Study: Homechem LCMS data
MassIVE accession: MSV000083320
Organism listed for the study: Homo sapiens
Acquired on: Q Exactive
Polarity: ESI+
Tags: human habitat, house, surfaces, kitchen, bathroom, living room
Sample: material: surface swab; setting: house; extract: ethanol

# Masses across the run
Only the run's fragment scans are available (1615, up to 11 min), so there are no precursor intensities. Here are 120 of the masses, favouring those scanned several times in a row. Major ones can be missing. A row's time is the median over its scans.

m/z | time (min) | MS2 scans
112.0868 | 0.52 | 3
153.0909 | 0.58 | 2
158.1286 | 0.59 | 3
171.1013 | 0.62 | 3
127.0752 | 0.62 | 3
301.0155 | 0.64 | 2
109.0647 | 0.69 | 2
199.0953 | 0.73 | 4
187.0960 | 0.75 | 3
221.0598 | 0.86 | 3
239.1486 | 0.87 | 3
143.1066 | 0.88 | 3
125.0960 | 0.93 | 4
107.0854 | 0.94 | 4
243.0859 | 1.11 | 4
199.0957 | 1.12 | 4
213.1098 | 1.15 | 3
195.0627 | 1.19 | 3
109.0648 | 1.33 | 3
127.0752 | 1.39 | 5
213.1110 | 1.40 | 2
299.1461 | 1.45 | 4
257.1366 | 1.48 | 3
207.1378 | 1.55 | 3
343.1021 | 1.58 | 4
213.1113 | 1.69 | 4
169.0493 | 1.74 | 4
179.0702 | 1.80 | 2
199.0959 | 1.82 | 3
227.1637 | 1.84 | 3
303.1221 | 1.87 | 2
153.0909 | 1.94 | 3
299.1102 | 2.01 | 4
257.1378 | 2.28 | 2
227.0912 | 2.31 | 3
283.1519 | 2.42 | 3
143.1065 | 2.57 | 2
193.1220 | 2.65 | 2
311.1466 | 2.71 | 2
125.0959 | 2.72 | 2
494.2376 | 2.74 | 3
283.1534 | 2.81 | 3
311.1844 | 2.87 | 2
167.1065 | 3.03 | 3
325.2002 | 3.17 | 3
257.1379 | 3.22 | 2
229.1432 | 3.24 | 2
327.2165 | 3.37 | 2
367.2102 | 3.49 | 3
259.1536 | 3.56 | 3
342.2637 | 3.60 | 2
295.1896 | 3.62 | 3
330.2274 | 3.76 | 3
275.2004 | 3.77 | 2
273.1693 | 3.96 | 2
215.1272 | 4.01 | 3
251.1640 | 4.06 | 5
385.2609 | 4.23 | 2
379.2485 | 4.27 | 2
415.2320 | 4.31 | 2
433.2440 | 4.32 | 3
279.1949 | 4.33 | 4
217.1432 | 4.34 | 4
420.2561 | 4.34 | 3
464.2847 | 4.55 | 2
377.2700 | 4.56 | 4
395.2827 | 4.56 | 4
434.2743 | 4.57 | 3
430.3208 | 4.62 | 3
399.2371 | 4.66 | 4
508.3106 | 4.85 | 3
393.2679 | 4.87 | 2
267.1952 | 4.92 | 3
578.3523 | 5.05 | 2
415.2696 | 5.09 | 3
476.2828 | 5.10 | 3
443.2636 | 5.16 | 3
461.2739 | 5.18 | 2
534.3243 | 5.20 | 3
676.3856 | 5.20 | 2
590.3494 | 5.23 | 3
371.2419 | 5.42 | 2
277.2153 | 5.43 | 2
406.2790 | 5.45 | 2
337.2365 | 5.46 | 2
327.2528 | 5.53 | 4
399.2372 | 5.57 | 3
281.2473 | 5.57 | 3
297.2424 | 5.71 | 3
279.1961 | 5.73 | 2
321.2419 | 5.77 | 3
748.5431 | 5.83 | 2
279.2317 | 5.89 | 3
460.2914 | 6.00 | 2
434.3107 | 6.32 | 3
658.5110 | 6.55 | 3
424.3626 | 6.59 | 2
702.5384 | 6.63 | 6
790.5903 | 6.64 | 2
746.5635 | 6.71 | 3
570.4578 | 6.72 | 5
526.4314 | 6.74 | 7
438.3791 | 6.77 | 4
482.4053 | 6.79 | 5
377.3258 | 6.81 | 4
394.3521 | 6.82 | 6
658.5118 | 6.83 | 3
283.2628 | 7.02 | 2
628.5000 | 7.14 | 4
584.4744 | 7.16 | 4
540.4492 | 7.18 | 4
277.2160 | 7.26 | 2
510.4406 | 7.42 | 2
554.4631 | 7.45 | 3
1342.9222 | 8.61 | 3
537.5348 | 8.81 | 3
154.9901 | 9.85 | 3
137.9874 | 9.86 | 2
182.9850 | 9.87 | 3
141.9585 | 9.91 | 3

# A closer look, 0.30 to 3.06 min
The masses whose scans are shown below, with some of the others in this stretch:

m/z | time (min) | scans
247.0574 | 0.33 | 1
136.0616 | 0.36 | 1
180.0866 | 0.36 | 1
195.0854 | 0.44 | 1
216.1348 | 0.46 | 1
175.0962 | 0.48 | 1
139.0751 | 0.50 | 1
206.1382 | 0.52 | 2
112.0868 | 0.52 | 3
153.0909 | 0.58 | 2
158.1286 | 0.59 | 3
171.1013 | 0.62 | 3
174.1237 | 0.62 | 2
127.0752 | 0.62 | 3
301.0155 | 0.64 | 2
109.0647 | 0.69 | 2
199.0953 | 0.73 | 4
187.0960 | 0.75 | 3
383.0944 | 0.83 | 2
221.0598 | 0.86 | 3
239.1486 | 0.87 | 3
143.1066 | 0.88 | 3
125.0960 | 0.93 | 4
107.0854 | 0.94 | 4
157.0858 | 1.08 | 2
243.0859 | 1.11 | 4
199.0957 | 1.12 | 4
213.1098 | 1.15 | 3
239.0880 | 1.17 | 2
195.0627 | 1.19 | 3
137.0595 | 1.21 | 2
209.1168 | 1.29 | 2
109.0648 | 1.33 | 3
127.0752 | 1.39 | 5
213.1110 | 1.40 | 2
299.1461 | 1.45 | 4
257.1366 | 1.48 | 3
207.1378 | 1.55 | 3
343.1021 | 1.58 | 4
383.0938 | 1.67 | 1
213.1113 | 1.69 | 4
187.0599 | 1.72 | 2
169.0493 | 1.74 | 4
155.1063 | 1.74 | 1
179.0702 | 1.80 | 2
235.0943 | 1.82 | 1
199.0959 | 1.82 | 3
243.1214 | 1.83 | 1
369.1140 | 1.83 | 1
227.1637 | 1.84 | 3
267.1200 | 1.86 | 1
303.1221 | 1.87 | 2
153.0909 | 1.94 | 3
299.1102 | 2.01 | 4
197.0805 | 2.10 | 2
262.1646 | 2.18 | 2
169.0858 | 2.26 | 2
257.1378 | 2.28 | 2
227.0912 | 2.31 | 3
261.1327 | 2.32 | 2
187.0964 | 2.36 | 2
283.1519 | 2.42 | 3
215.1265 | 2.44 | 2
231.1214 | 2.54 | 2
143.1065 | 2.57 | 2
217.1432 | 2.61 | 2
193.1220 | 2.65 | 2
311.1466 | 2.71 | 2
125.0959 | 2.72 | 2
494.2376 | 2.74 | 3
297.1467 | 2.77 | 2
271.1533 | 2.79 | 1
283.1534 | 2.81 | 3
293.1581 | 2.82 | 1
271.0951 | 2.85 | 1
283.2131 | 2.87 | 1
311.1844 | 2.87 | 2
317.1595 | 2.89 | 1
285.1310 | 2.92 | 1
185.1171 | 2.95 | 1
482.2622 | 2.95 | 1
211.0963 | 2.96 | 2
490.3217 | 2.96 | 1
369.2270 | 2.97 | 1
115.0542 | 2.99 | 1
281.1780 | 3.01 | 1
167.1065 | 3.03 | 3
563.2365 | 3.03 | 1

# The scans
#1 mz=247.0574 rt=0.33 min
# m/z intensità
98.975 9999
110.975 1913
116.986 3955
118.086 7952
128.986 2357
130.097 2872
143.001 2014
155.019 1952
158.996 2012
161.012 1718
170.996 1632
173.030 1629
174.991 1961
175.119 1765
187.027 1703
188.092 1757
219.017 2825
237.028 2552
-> Best ion formula, uncertain: C11H12NaO5+. This ion alone may not settle the call. Some main peaks are unassigned, so the spectrum may be mixed.

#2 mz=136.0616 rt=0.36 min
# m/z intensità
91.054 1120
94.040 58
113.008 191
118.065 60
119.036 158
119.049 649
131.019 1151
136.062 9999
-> Ion formula C5H6N5+; adduct and structure open.

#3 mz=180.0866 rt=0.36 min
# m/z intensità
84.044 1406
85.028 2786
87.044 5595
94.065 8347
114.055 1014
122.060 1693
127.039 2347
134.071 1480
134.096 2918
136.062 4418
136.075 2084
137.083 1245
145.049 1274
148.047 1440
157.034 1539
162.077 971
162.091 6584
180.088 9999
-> Ion formula C6H14NO5+; adduct and structure open. A better scan would help confirm this.

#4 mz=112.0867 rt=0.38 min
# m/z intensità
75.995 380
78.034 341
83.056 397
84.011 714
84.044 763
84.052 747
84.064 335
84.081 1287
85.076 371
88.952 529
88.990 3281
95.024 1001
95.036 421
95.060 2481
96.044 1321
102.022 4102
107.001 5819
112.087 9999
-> Ion formula C5H10N3+; adduct and structure open.

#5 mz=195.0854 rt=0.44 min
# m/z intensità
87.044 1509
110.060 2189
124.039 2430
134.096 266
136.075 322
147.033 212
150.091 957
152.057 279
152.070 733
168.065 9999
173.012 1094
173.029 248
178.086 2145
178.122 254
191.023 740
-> Fragments with one fitting formula: 152.070 C8H10NO2+, 124.039 C6H6NO2+, 87.044 C4H7O2+.

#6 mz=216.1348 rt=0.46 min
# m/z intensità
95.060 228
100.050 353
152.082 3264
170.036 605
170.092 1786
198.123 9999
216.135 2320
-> Best ion formula, uncertain: C9H18N3O3+. A better scan would help confirm this.
Peak formulas, by exact mass: 216.135 precursor | 198.123 C9H16N3O2+ (H2O lost) | 170.092 C7H12N3O2+ (C2H6O lost) | 152.082 C7H10N3O+

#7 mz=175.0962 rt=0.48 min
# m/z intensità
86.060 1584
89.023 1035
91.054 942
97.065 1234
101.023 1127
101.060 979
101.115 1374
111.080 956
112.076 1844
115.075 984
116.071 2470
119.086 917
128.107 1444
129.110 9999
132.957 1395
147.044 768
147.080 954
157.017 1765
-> Best ion formula, uncertain: C8H15O4+. Some main peaks are unassigned, so the spectrum may be mixed.

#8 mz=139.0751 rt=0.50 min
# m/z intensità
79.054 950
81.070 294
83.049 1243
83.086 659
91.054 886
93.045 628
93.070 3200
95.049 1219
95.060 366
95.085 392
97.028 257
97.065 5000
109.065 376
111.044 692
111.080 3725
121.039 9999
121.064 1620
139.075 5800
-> Ion formula C8H11O2+; adduct and structure open.
Peak formulas, by exact mass: 139.075 precursor | 121.064 C8H9O+ (H2O lost) | 111.080 C7H11O+ (CO lost) | 111.044 C6H7O2+ (C2H4 lost) | 97.065 C6H9O+ (C2H2O lost) | 95.049 C6H7O+ (C2H4O lost) | 93.070 C7H9+ (CH2O2 lost) | 91.054 C7H7+ (CH4O2 lost) | 83.086 C6H11+ (C2O2 lost) | 83.049 C5H7O+ (C3H4O lost) | 79.054 C6H7+ (C2H4O2 lost)

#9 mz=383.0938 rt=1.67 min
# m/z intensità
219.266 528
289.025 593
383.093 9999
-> Best ion formula, uncertain: C15H20NaO10+. A better scan would help confirm this.

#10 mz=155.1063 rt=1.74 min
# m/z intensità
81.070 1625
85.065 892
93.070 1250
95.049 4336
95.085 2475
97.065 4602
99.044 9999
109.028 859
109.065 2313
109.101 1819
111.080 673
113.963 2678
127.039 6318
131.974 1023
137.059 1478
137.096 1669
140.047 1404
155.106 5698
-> Ion C9H15O2+, likely [M+H]+ of C9H14O2; structure open.
Peak formulas, by exact mass: 155.106 precursor | 137.096 C9H13O+ (H2O lost) | 111.080 C7H11O+ (C2H4O lost) | 109.101 C8H13+ (CH2O2 lost) | 109.065 C7H9O+ (C2H6O lost) | 99.044 C5H7O2+ (C4H8 lost) | 97.065 C6H9O+ (C3H6O lost) | 95.085 C7H11+ (C2H4O2 lost) | 95.049 C6H7O+ (C3H8O lost) | 93.070 C7H9+ (C2H6O2 lost) | 85.065 C5H9O+ (C4H6O lost) | 81.070 C6H9+ (C3H6O2 lost)

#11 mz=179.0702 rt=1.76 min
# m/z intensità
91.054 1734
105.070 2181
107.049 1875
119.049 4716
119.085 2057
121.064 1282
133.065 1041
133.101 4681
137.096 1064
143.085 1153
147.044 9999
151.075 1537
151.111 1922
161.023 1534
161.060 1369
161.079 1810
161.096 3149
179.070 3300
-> Tentatively Methyl 4-hydroxycinnamate, COC(=O)C=Cc1ccc(O)cc1 or a related isomer (C10H10O3, [M+H]+).
Peak formulas, by exact mass: 179.070 precursor | 161.060 C10H9O2+ (H2O lost) | 151.075 C9H11O2+ (CO lost) | 147.044 C9H7O2+ (CH4O lost) | 133.065 C9H9O+ (CH2O2 lost) | 121.064 C8H9O+ (C2H2O2 lost) | 119.049 C8H7O+ (C2H4O2 lost) | 107.049 C7H7O+ (C3H4O2 lost) | 105.070 C8H9+ (C2H2O3 lost) | 91.054 C7H7+ (C3H4O3 lost)
Structure candidates for C10H10O3 [M+H]+, most likely first: Methyl 4-hydroxycinnamate, COC(=O)C=Cc1ccc(O)cc1: 0.34 | Coniferyl aldehyde, COc1cc(C=CC=O)ccc1O: 0.07 | other: 0.59

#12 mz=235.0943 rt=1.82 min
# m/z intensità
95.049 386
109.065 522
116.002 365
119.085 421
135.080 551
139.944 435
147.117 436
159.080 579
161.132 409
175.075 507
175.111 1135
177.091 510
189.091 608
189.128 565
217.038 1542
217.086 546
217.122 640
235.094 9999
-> Best ion formula, uncertain: C11H16NaO4+. This ion alone may not settle the call.

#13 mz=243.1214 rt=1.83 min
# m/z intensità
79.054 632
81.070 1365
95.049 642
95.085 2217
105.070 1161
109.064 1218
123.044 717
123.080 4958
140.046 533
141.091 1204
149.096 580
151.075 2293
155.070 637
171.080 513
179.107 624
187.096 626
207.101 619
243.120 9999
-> Neutral losses: 2 H2O to 207.101, C6H10O5 to 81.070. Ranked ion formulas (unconfirmed): C12H19O5+ 0.51. If right, neutral C12H18O5, [M+H]+. Under C12H19O5+: peaks explained: 207.101 C12H15O3+, 187.096 C9H15O4+, 179.107 C11H15O2+, 171.080 C12H11O+, 155.070 C8H11O3+, 151.075 C9H11O2+, 149.096 C10H13O+, 141.091 C8H13O2+, 123.080 C8H11O+, 123.044 C7H7O2+, 109.064 C7H9O+, 105.070 C8H9+, 95.085 C7H11+, 95.049 C6H7O+, 81.070 C6H9+, 79.054 C6H7+.

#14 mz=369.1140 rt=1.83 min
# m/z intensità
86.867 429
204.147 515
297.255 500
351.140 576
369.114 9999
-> Best ion formula, uncertain: C15H22NaO9+. A better scan would help confirm this.

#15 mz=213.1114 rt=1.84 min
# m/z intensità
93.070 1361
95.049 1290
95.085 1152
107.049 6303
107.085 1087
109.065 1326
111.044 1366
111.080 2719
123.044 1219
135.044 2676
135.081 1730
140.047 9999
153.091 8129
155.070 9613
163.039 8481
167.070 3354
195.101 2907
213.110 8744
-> Neutral losses: H2O to 195.101, C2H6O to 167.070, C2H4O2 to 153.091. Fragments with one fitting formula: 155.070 C8H11O3+, 123.044 C7H7O2+, 111.080 C7H11O+, 111.044 C6H7O2+, 109.065 C7H9O+, 107.085 C8H11+, 107.049 C7H7O+, 95.085 C7H11+, 95.049 C6H7O+, 93.070 C7H9+.

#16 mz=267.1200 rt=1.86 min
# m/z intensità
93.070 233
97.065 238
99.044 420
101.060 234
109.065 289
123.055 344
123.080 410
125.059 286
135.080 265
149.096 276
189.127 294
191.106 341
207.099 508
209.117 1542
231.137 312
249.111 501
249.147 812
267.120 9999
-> Ion C12H20NaO5+, likely [M+Na]+ of C12H20O5; structure open.
Peak formulas, by exact mass: 267.120 precursor | 209.117 C12H17O3+ | 207.099 C10H16NaO3+ (C2H4O2 lost) | 191.106 C12H15O2+ | 149.096 C10H13O+ | 125.059 C7H9O2+ | 123.080 C8H11O+ | 109.065 C7H9O+ | 101.060 C5H9O2+ | 99.044 C5H7O2+ | 97.065 C6H9O+ | 93.070 C7H9+

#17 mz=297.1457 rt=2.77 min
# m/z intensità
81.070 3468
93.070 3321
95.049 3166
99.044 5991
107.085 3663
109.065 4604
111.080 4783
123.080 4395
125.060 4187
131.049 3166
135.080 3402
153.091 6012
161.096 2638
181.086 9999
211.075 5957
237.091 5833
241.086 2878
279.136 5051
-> Neutral losses: H2O to 279.136. Fragments with one fitting formula: 125.060 C7H9O2+, 123.080 C8H11O+, 111.080 C7H11O+, 109.065 C7H9O+, 107.085 C8H11+, 99.044 C5H7O2+, 95.049 C6H7O+, 93.070 C7H9+, 81.070 C6H9+.

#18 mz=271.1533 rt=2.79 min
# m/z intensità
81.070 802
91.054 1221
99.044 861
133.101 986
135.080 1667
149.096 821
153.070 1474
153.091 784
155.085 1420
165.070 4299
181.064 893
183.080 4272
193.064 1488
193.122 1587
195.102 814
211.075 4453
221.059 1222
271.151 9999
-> Fragments with one fitting formula: 155.085 C12H11+, 149.096 C10H13O+, 133.101 C10H13+, 99.044 C5H7O2+, 91.054 C7H7+, 81.070 C6H9+. Commonly read as 91.054 (benzyl or tropylium), though other structures fit.

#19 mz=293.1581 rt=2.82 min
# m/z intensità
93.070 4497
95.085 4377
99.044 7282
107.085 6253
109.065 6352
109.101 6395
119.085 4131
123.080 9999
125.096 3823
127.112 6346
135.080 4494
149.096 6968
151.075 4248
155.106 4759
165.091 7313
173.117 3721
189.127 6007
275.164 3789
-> Tentatively the lipid MG 10:1;O3 (C13H24O7, [M+H]+). A better scan would help confirm this.
Peak formulas, by exact mass: 173.117 C9H17O3+ | 165.091 C10H13O2+ | 155.106 C9H15O2+ | 151.075 C9H11O2+ | 149.096 C10H13O+ | 127.112 C8H15O+ | 123.080 C8H11O+ | 119.085 C9H11+ | 109.101 C8H13+ | 109.065 C7H9O+ | 107.085 C8H11+ | 99.044 C5H7O2+ | 95.085 C7H11+ | 93.070 C7H9+

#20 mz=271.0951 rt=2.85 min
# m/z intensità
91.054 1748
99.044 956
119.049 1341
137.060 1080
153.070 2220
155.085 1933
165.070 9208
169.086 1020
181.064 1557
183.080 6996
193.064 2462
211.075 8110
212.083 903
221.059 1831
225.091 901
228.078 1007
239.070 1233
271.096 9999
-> Tentatively COc1cc(C=Cc2ccc(O)c(C=O)c2)ccc1O or a related isomer (C16H14O4, [M+H]+). Likely class: Stilbenes.
Peak formulas, by exact mass: 271.096 precursor | 239.070 C15H11O3+ (CH4O lost) | 228.078 C14H12O3+• | 225.091 C15H13O2+ (CH2O2 lost) | 221.059 C15H9O2+ | 211.075 C14H11O2+ (C2H4O2 lost) | 193.064 C14H9O+ (C2H6O3 lost) | 183.080 C13H11O+ (C3H4O3 lost) | 181.064 C13H9O+ (C3H6O3 lost) | 165.070 C13H9+ | 155.085 C12H11+ | 153.070 C12H9+ | 137.060 C8H9O2+ | 119.049 C8H7O+ | 99.044 C5H7O2+ | 91.054 C7H7+
Structure candidates for C16H14O4 [M+H]+, most likely first: COc1cc(C=Cc2ccc(O)c(C=O)c2)ccc1O: 0.12 | COc1cc(C=Cc2ccc(O)cc2)cc(C=O)c1O (in silico): 0.05 | other: 0.83

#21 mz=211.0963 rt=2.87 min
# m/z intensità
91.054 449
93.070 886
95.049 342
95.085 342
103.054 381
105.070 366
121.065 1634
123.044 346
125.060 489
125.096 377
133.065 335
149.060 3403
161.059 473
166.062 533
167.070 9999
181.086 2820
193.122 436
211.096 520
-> Ion formula C11H15O4+; adduct and structure open. A better scan would help confirm this.
Peak formulas, by exact mass: 211.096 precursor | 181.086 C10H13O3+ (CH2O lost) | 167.070 C9H11O3+ (C2H4O lost) | 161.059 C10H9O2+ | 149.060 C9H9O2+ (C2H6O2 lost) | 125.060 C7H9O2+ (C4H6O2 lost) | 121.065 C8H9O+ (C3H6O3 lost) | 93.070 C7H9+ | 91.054 C7H7+

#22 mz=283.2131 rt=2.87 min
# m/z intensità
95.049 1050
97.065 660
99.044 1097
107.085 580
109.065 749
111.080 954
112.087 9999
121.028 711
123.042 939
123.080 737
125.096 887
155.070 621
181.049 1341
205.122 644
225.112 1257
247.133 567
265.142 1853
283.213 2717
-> Fragments with one fitting formula: 112.087 C5H10N3+, 107.085 C8H11+.

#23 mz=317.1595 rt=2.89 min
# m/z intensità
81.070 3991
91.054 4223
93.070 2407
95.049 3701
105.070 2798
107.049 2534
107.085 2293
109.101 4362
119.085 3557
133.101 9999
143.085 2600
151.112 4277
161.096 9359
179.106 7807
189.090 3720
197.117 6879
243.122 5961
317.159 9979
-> Best ion formula, uncertain: C15H25O7+.
Peak formulas, by exact mass: 317.159 precursor | 243.122 C12H19O5+ (C3H6O2 lost) | 197.117 C11H17O3+ | 189.090 C12H13O2+ | 179.106 C11H15O2+ | 161.096 C11H13O+ | 151.112 C10H15O+ | 143.085 C11H11+ | 133.101 C10H13+ | 119.085 C9H11+ | 109.101 C8H13+ | 107.085 C8H11+ | 107.049 C7H7O+ | 105.070 C8H9+ | 95.049 C6H7O+ | 93.070 C7H9+ | 91.054 C7H7+ | 81.070 C6H9+

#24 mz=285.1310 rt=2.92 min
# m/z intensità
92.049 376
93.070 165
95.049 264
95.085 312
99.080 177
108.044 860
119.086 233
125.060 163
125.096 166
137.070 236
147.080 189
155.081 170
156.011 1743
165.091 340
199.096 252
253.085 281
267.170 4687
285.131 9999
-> Fragments with one fitting formula: 108.044 C6H6NO+, 95.085 C7H11+, 95.049 C6H7O+, 92.049 C6H6N+.

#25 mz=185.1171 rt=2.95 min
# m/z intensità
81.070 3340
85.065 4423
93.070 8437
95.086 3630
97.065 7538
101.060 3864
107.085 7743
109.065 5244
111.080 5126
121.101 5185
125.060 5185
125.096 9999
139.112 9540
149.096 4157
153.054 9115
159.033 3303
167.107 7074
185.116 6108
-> Ion C10H17O3+, likely [M+H]+ of C10H16O3; structure open.
Peak formulas, by exact mass: 185.116 precursor | 167.107 C10H15O2+ (H2O lost) | 149.096 C10H13O+ (2 H2O lost) | 139.112 C9H15O+ (CH2O2 lost) | 125.060 C7H9O2+ (C3H8O lost) | 121.101 C9H13+ (CH2O2 + H2O lost) | 111.080 C7H11O+ (C3H6O2 lost) | 109.065 C7H9O+ (C3H8O2 lost) | 107.085 C8H11+ (C2H6O3 lost) | 101.060 C5H9O2+ (C5H8O lost) | 97.065 C6H9O+ (C4H8O2 lost) | 95.086 C7H11+ (C3H6O3 lost) | 93.070 C7H9+ (C3H8O3 lost) | 85.065 C5H9O+ | 81.070 C6H9+

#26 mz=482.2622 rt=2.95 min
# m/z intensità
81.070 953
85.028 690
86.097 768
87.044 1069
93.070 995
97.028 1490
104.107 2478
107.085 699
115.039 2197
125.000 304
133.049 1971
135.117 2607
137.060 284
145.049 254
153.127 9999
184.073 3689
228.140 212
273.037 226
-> Fragments with one fitting formula: 153.127 C10H17O+, 135.117 C10H15+, 133.049 C5H9O4+, 115.039 C5H7O3+, 107.085 C8H11+, 104.107 C5H14NO+, 97.028 C5H5O2+, 93.070 C7H9+, 87.044 C4H7O2+, 86.097 C5H12N+, 85.028 C4H5O2+, 81.070 C6H9+. Commonly read as 104.107 (choline), though other structures fit.

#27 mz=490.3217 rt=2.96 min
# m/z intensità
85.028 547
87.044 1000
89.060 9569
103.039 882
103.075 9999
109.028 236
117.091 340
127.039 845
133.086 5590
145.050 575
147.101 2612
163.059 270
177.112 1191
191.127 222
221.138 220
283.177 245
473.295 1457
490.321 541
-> Likely COCCOCCOCCOCCOCCOCCOCCOCCOCCOCCO (C21H44O11, [M+NH4]+). Likely class: Organooxygen compounds.
Peak formulas, by exact mass: 490.321 precursor | 473.295 C21H45O11+ (NH3 lost) | 177.112 C8H17O4+ | 147.101 C7H15O3+ (piece *CCOCCOCCOC) | 145.050 C6H9O4+ | 133.086 C6H13O3+ | 127.039 C6H7O3+ | 103.075 C5H11O2+ (piece *CCOCCOC) | 103.039 C4H7O3+ | 89.060 C4H9O2+ | 87.044 C4H7O2+ | 85.028 C4H5O2+
Structure candidates for C21H44O11 [M+NH4]+, most likely first: COCCOCCOCCOCCOCCOCCOCCOCCOCCOCCO: 0.75 | other: 0.25

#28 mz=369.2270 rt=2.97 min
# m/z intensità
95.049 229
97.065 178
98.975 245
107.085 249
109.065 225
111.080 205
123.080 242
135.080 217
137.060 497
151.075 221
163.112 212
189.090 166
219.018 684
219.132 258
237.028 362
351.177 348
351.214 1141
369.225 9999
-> Best ion formula, uncertain: C20H33O6+. This ion alone may not settle the call.
Peak formulas, by exact mass: 369.225 precursor | 189.090 C12H13O2+ | 163.112 C11H15O+ | 151.075 C9H11O2+ | 137.060 C8H9O2+ | 123.080 C8H11O+ | 111.080 C7H11O+ | 109.065 C7H9O+ | 107.085 C8H11+ | 97.065 C6H9O+ | 95.049 C6H7O+

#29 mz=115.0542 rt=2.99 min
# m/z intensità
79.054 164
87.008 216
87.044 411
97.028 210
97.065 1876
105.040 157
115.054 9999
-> Best ion formula, uncertain: C9H7+. May be an in-source fragment.

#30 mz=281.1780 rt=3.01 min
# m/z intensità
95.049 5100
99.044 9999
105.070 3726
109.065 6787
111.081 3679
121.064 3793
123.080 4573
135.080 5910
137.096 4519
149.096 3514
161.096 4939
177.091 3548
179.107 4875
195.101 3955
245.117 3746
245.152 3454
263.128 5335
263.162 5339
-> Fragments with one fitting formula: 105.070 C8H9+.

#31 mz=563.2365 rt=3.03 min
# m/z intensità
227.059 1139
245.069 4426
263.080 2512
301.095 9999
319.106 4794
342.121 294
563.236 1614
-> Ranked ion formulas (unconfirmed): C27H41NaO9P+ 0.22.

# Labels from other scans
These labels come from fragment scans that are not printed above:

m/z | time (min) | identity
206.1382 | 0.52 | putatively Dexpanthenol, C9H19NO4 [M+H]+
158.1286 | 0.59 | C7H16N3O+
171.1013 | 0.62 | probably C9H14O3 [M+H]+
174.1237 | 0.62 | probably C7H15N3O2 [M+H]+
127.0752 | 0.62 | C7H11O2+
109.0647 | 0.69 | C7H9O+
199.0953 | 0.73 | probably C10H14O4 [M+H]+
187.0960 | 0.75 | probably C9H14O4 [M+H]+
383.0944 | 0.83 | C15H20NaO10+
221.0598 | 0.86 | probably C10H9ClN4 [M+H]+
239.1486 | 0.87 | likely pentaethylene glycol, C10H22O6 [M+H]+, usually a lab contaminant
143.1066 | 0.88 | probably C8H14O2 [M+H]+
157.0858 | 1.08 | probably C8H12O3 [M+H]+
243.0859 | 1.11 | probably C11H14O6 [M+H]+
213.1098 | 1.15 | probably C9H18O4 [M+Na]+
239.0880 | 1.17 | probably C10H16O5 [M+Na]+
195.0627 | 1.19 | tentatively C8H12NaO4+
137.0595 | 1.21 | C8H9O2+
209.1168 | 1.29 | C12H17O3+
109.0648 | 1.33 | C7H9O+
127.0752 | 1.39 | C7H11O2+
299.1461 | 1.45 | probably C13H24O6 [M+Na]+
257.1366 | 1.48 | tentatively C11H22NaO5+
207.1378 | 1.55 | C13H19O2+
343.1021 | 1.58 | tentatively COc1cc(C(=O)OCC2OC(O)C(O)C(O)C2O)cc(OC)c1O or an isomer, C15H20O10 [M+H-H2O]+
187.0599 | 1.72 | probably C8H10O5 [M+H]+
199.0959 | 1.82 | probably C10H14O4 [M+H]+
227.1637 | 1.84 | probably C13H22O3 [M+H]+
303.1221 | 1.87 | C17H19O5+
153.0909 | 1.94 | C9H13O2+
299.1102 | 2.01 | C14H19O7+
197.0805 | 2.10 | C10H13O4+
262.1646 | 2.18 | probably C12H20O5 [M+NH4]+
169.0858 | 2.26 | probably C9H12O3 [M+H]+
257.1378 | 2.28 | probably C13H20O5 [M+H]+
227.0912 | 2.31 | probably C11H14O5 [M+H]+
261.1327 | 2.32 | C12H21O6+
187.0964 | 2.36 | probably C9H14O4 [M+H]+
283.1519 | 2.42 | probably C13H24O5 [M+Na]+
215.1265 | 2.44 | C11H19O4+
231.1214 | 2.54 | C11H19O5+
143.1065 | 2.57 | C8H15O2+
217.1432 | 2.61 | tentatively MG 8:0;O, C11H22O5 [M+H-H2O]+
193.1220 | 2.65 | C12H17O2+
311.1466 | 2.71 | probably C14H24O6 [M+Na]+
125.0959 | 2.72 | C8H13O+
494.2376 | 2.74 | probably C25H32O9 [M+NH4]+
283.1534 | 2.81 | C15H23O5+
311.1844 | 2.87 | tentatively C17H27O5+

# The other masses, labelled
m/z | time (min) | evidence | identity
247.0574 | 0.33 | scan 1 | tentatively C11H12NaO5+ (the spectrum may be mixed)
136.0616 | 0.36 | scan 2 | probably C5H6N5+
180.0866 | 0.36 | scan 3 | probably C6H14NO5+
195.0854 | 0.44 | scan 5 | unassigned
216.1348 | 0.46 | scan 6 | tentatively C9H18N3O3+
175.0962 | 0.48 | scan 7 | tentatively C8H15O4+ (the spectrum may be mixed)
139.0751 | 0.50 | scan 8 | C8H11O2+
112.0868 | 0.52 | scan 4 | probably C5H10N3+
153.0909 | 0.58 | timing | probably [M+H-H2O]+ of the molecule that gives 171.1013 (C9H14O3)
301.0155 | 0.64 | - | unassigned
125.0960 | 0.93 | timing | probably [M+H-H2O]+ of the molecule that gives 143.1066 (C8H14O2)
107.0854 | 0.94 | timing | probably [M+H-2H2O]+ of the molecule that gives 143.1066 (C8H14O2)
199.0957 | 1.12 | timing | probably [M+H-H2O]+ of the molecule that gives 239.0880 (C10H16O5)
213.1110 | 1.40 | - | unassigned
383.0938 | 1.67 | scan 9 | tentatively C15H20NaO10+
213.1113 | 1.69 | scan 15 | unassigned
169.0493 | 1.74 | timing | probably [M+H-H2O]+ of the molecule that gives 187.0599 (C8H10O5)
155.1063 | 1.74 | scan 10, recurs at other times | probably C9H14O2 [M+H]+ (perhaps background, or a peak's tail)
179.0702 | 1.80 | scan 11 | tentatively Methyl 4-hydroxycinnamate or an isomer, C10H10O3 [M+H]+
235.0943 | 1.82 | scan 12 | tentatively C11H16NaO4+
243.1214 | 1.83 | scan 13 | unassigned
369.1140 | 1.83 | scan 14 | tentatively C15H22NaO9+
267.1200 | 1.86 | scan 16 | probably C12H20O5 [M+Na]+
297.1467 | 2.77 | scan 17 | unassigned
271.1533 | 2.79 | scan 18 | unassigned
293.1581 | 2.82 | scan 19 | tentatively MG 10:1;O3, C13H24O7 [M+H]+
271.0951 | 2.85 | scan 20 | tentatively COc1cc(C=Cc2ccc(O)c(C=O)c2)ccc1O or an isomer, C16H14O4 [M+H]+
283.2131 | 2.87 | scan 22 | unassigned
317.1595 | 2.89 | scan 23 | tentatively C15H25O7+
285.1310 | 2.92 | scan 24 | unassigned
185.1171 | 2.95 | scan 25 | probably C10H16O3 [M+H]+
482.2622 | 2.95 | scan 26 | unassigned
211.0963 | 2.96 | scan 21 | probably C11H15O4+
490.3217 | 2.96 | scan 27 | likely COCCOCCOCCOCCOCCOCCOCCOCCOCCOCCO, C21H44O11 [M+NH4]+, usually a lab contaminant
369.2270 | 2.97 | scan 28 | tentatively C20H33O6+
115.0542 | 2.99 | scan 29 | tentatively C9H7+
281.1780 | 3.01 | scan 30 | unassigned
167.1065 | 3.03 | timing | probably [M+H-H2O]+ of the molecule that gives 185.1171 (C10H16O3)
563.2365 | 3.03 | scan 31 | unassigned

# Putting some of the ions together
- At 0.62 min, 2 masses probably come from one molecule, C9H14O3: 171.1013 [M+H]+ and 153.0909 [M+H-H2O]+.
- At 0.88 min, 3 masses probably come from one molecule, C8H14O2: 143.1066 [M+H]+, 125.0960 [M+H-H2O]+ and 107.0854 [M+H-2H2O]+.
- At 1.17 min, 2 masses probably come from one molecule, C10H16O5: 239.0880 [M+Na]+ and 199.0957 [M+H-H2O]+.
- At 1.72 min, 2 masses probably come from one molecule, C8H10O5: 187.0599 [M+H]+ and 169.0493 [M+H-H2O]+.
- At 2.95 min, 2 masses probably come from one molecule, C10H16O3: 185.1171 [M+H]+ and 167.1065 [M+H-H2O]+.